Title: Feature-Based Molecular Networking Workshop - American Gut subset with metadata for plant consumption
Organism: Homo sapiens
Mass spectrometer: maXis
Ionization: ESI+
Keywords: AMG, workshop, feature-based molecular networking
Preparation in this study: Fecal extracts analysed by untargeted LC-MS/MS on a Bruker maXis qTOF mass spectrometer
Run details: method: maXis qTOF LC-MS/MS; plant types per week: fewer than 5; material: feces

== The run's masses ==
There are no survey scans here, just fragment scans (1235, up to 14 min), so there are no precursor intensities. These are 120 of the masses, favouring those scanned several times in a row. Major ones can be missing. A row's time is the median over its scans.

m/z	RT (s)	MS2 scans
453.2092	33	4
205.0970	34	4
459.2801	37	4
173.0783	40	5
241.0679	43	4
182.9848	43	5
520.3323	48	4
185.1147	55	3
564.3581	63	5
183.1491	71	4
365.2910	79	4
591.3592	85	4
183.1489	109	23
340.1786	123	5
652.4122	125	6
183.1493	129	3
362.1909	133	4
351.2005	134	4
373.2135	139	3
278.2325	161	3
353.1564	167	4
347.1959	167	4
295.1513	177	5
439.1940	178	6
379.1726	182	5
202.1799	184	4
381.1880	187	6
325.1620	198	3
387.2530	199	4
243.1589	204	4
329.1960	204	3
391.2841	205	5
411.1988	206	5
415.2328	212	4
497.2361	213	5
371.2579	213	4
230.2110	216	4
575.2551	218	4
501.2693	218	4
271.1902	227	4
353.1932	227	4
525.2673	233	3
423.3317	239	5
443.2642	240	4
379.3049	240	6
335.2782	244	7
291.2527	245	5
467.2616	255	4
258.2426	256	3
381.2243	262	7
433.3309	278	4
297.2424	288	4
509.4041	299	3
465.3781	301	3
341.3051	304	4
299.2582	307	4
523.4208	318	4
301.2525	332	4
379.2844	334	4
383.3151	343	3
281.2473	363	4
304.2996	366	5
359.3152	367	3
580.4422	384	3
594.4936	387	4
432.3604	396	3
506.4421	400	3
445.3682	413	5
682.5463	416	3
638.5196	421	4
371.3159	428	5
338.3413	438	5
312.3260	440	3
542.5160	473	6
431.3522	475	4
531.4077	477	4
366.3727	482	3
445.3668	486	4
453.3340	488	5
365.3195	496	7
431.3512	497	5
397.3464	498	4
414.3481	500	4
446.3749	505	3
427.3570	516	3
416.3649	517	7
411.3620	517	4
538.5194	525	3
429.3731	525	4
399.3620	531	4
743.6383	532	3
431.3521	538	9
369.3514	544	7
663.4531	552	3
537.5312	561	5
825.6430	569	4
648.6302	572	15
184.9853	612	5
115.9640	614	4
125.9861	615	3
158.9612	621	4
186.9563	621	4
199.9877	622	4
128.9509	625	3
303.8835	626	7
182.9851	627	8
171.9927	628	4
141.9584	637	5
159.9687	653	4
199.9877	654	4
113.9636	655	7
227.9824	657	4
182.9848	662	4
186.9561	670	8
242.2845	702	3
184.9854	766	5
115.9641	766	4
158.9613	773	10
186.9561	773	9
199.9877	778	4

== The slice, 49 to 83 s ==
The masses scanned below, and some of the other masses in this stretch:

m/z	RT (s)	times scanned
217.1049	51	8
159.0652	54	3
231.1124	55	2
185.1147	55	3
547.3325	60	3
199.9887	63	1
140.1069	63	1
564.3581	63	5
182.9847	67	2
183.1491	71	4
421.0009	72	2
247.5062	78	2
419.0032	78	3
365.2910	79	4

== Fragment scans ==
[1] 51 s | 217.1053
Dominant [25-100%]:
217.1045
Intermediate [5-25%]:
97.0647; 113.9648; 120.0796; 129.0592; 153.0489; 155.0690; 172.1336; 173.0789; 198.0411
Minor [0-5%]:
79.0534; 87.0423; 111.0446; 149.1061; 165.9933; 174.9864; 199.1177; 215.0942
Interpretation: Tentative composition C9H14N4NaO+. The call may need more than this one scan.

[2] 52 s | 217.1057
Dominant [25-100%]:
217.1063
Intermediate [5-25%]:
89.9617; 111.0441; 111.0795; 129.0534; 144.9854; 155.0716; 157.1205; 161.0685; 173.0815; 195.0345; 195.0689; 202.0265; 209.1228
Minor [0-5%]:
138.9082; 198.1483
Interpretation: Tentative composition C9H14N4NaO+. The call may need more than this one scan.

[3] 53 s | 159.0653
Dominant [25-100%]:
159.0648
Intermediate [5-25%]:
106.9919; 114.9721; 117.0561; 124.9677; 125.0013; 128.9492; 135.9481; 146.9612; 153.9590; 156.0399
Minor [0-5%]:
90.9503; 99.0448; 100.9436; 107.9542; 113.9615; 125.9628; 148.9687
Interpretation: Tentative composition C7H11O4+. The call may need more than this one scan.

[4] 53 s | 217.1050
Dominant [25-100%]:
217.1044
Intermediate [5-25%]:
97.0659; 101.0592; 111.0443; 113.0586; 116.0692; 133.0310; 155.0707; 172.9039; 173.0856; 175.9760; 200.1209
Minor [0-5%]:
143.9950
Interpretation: No confident match or formula.

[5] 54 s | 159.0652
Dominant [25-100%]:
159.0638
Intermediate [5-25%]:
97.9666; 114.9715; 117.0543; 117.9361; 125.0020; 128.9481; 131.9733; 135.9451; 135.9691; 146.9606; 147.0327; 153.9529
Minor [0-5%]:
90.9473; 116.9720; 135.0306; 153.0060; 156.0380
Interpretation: Tentative composition C7H11O4+. The call may need more than this one scan.

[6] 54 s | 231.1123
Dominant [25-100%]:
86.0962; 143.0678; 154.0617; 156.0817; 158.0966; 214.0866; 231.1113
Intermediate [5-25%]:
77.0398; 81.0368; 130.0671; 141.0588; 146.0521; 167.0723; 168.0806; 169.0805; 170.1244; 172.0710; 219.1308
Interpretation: C13H15N2O2+; most likely C13H14N2O2 as [M+H]+. No structure assigned.

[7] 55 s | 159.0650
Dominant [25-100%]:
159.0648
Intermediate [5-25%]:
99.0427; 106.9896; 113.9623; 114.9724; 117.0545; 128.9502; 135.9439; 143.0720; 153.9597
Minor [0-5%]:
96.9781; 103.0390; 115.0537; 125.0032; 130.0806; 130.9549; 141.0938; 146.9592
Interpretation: Tentative composition C7H11O4+.

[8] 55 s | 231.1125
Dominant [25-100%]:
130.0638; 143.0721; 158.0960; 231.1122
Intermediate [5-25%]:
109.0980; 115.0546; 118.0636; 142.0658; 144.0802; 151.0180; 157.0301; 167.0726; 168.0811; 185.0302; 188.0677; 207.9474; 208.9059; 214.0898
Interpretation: C13H15N2O2+; most likely C13H14N2O2 as [M+H]+. No structure assigned. This scan alone may not settle the call. Estimated probability 0.72.
Assigned peaks:
- m/z 231.1122 C13H15N2O2+ precursor
- m/z 168.0811 C12H10N+ (CH5NO2 lost)
- m/z 167.0726 C12H9N+•
- m/z 158.0960 C11H12N+ (C2H3NO2 lost)
- m/z 144.0802 C10H10N+ (C3H5NO2 lost)
- m/z 143.0721 C10H9N+•
- m/z 142.0658 C10H8N+ (C3H7NO2 lost)
- m/z 115.0546 C9H7+ (C4H8N2O2 lost)

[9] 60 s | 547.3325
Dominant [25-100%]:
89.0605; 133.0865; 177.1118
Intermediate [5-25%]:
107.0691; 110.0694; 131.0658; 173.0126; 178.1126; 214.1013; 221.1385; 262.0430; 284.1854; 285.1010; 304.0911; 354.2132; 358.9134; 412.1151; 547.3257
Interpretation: Likely dodecaethylene glycol, OCCOCCOCCOCCOCCOCCOCCOCCOCCOCCOCCOCCO (C24H50O13, [M+H]+). Estimated probability 0.82. Class: Organooxygen compounds.
Assigned peaks:
- m/z 221.1385 C10H21O5+ (*CCOCCOCCOCCOCCO)
- m/z 177.1118 C8H17O4+ (*CCOCCOCCOCCO)
- m/z 133.0865 C6H13O3+ (*CCOCCOCCO)
- m/z 89.0605 C4H9O2+ (*CCOCCO)
Ranked candidates for C24H50O13 [M+H]+:
- dodecaethylene glycol, OCCOCCOCCOCCOCCOCCOCCOCCOCCOCCOCCOCCO 0.82
- OCCOCCOCCOCCOCCOCCCCOCCOCCOCCOCCOCCOO 0.06
- none of these 0.12

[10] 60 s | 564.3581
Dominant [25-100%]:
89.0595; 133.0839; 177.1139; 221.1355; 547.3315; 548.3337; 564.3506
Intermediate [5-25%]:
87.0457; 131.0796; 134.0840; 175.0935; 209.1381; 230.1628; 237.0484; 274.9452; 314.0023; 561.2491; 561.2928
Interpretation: Elutes with scan 9, and the two masses fit one molecule, C24H50O13, as [M+H]+ there and [M+NH4]+ here. That would make the ion C24H54NO13+.

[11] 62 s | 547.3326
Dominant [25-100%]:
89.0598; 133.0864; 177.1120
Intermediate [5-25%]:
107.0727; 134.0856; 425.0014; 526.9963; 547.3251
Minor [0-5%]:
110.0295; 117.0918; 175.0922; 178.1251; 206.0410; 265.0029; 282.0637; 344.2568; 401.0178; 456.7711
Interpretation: Likely dodecaethylene glycol, OCCOCCOCCOCCOCCOCCOCCOCCOCCOCCOCCOCCO (C24H50O13, [M+H]+). Estimated probability 0.82.
Assigned peaks:
- m/z 177.1120 C8H17O4+ (*CCOCCOCCOCCO)
- m/z 133.0864 C6H13O3+ (*CCOCCOCCO)
- m/z 89.0598 C4H9O2+ (*CCOCCO)
Ranked candidates for C24H50O13 [M+H]+:
- dodecaethylene glycol, OCCOCCOCCOCCOCCOCCOCCOCCOCCOCCOCCOCCO 0.82
- none of these 0.18

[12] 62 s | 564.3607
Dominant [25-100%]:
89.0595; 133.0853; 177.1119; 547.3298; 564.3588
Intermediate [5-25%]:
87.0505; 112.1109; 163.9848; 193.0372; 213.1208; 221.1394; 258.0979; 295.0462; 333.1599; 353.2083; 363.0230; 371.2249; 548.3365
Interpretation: Appears at about the same time as scan 9, and together they fit one molecule, C24H50O13, as [M+H]+ there and [M+NH4]+ here. dodecaethylene glycol, OCCOCCOCCOCCOCCOCCOCCOCCOCCOCCOCCOCCO or a close isomer (C24H50O13, [M+NH4]+). Estimated probability 0.91.
Assigned peaks:
- m/z 564.3588 C24H54NO13+ precursor
- m/z 258.0979 C11H16NO6+
- m/z 177.1119 C8H17O4+
- m/z 133.0853 C6H13O3+
- m/z 89.0595 C4H9O2+
Ranked candidates for C24H50O13 [M+NH4]+:
- dodecaethylene glycol, OCCOCCOCCOCCOCCOCCOCCOCCOCCOCCOCCOCCO 0.46
- none of these 0.54

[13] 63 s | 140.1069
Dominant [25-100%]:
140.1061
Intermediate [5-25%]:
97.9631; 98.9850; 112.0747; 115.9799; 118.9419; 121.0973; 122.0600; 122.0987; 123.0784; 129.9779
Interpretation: Tentative composition C8H14NO+.

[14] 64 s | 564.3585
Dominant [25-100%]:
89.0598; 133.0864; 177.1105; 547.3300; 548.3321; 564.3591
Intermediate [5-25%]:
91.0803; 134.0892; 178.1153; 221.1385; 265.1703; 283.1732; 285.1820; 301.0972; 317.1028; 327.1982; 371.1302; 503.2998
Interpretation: Comes out with scan 9, and the two masses fit one molecule, C24H50O13, as [M+H]+ there and [M+NH4]+ here. So this ion is probably C24H54NO13+.

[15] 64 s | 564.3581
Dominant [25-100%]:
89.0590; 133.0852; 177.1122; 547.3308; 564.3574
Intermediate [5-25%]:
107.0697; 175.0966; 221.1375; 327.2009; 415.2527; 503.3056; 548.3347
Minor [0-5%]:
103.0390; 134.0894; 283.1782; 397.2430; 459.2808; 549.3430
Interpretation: Elutes with scan 9, and together they fit one molecule, C24H50O13, as [M+H]+ there and [M+NH4]+ here. dodecaethylene glycol, OCCOCCOCCOCCOCCOCCOCCOCCOCCOCCOCCOCCO or a close isomer (C24H50O13, [M+NH4]+). Estimated probability 0.94. Class: Organooxygen compounds.
Assigned peaks:
- m/z 564.3574 C24H54NO13+ precursor
- m/z 547.3308 C24H51O13+ (NH3 lost)
- m/z 503.3056 C22H47O12+ (C2H7NO lost)
- m/z 459.2808 C20H43O11+ (C4H11NO2 lost)
- m/z 415.2527 C18H39O10+ (C6H15NO3 lost)
- m/z 327.2009 C14H31O8+
- m/z 221.1375 C10H21O5+
- m/z 177.1122 C8H17O4+
- m/z 175.0966 C8H15O4+
- m/z 133.0852 C6H13O3+
- m/z 107.0697 C4H11O3+
- m/z 103.0390 C4H7O3+
- m/z 89.0590 C4H9O2+
Ranked candidates for C24H50O13 [M+NH4]+:
- dodecaethylene glycol, OCCOCCOCCOCCOCCOCCOCCOCCOCCOCCOCCOCCO 0.48
- none of these 0.52

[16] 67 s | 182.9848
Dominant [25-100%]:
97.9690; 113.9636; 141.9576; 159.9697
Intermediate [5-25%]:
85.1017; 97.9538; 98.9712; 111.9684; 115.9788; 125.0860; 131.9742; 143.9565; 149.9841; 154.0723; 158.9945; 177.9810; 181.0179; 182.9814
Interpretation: Reads as inorganic or metal-containing ion. Estimated probability 0.80.

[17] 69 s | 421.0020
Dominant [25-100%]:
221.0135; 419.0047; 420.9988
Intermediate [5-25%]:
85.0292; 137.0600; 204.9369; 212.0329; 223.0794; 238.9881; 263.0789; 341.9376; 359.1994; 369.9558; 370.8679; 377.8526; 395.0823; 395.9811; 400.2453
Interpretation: Low-mass fragments fit 137.0600 C8H9O2+.

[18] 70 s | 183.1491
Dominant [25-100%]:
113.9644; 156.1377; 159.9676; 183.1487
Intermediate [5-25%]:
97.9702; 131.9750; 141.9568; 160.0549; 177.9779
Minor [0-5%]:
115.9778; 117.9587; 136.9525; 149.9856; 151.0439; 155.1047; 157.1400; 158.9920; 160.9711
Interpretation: C10H19N2O+; most likely C10H18N2O as [M+H]+. No structure assigned.

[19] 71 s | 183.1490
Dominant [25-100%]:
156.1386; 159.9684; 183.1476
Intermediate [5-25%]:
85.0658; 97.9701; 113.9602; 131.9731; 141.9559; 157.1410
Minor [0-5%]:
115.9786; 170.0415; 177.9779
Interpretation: Mass differences fit HCN to 156.1386. Low-mass fragments fit 156.1386 C9H18NO+.

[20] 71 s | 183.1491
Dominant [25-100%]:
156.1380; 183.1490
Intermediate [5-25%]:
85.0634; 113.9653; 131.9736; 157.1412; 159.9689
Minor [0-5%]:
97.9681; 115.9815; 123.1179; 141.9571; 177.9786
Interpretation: C10H19N2O+; most likely C10H18N2O as [M+H]+. No structure assigned. Estimated probability 0.92.
Assigned peaks:
- m/z 183.1490 C10H19N2O+ precursor
- m/z 156.1380 C9H18NO+ (HCN lost)

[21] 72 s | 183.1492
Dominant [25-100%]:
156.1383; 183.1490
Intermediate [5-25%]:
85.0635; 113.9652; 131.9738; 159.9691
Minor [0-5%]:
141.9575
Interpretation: C10H19N2O+; most likely C10H18N2O as [M+H]+. No structure assigned. Estimated probability 0.92.
Assigned peaks:
- m/z 183.1490 C10H19N2O+ precursor
- m/z 156.1383 C9H18NO+ (HCN lost)

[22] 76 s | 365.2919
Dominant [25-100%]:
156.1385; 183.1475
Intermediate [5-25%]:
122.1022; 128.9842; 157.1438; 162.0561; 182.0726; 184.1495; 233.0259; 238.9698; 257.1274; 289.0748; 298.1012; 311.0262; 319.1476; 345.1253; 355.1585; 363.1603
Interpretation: Possibly a dimer of the ion at 183.1475. Low-mass fragments fit 156.1385 C9H18NO+.

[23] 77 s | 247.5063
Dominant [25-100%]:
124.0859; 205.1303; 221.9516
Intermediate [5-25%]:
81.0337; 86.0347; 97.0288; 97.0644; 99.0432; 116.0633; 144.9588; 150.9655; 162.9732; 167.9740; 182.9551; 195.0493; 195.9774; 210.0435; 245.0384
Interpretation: Not annotated.

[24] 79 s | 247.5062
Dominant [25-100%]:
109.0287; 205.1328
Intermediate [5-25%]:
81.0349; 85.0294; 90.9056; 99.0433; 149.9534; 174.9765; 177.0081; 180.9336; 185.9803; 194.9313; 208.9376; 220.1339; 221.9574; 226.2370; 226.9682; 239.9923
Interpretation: Unknown.

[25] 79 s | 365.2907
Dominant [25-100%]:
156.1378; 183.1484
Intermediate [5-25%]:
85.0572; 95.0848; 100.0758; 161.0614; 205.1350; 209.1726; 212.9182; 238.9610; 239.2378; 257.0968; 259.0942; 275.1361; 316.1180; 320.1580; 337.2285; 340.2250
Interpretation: Tentative composition C20H37N4O2+. Another ion of the same compound would help confirm this. Estimated probability 0.86.
Assigned peaks:
- m/z 239.2378 C16H31O+ (C4H6N4O lost)
- m/z 183.1484 C10H19N2O+ (C10H18N2O lost)
- m/z 156.1378 C9H18NO+
- m/z 100.0758 C5H10NO+
- m/z 95.0848 C7H11+

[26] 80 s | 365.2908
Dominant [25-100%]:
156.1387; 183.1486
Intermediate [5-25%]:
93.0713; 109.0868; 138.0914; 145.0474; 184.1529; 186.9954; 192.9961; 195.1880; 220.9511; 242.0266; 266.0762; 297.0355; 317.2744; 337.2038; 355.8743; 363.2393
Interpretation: Tentative composition C20H37N4O2+. Another ion of the same compound would help confirm this. Estimated probability 0.85.
Assigned peaks:
- m/z 183.1486 C10H19N2O+ (C10H18N2O lost)
- m/z 156.1387 C9H18NO+
- m/z 138.0914 C8H12NO+

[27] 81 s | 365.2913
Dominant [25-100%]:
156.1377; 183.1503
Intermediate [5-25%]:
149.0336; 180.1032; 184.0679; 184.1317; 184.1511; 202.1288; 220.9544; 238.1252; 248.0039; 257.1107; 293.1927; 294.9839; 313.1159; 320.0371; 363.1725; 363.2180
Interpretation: Tentative composition C20H37N4O2+. Another ion of the same compound would help confirm this.

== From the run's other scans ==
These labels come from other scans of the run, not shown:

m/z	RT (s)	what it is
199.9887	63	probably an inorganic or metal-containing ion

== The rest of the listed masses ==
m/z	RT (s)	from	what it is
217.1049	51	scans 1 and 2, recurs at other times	tentatively C9H14N4NaO+ (perhaps background, or a peak's tail)
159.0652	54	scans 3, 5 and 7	tentatively C7H11O4+
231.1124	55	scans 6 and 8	probably C13H14N2O2 [M+H]+
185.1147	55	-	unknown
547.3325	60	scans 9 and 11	likely dodecaethylene glycol, C24H50O13 [M+H]+, usually a lab contaminant
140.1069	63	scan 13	tentatively C8H14NO+
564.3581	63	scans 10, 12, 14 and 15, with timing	probably [M+NH4]+ of the molecule that gives 547.3325 (likely dodecaethylene glycol), usually a lab contaminant
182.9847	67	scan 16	probably an inorganic or metal-containing ion
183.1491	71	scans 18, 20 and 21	probably C10H18N2O [M+H]+
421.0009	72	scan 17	unknown
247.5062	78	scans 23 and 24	unknown
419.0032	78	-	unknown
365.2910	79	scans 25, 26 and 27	tentatively C20H37N4O2+

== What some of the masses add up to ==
- At 60 s, 2 masses probably come from one molecule, likely dodecaethylene glycol (C24H50O13), usually a lab contaminant: 547.3325 [M+H]+ and 564.3581 [M+NH4]+.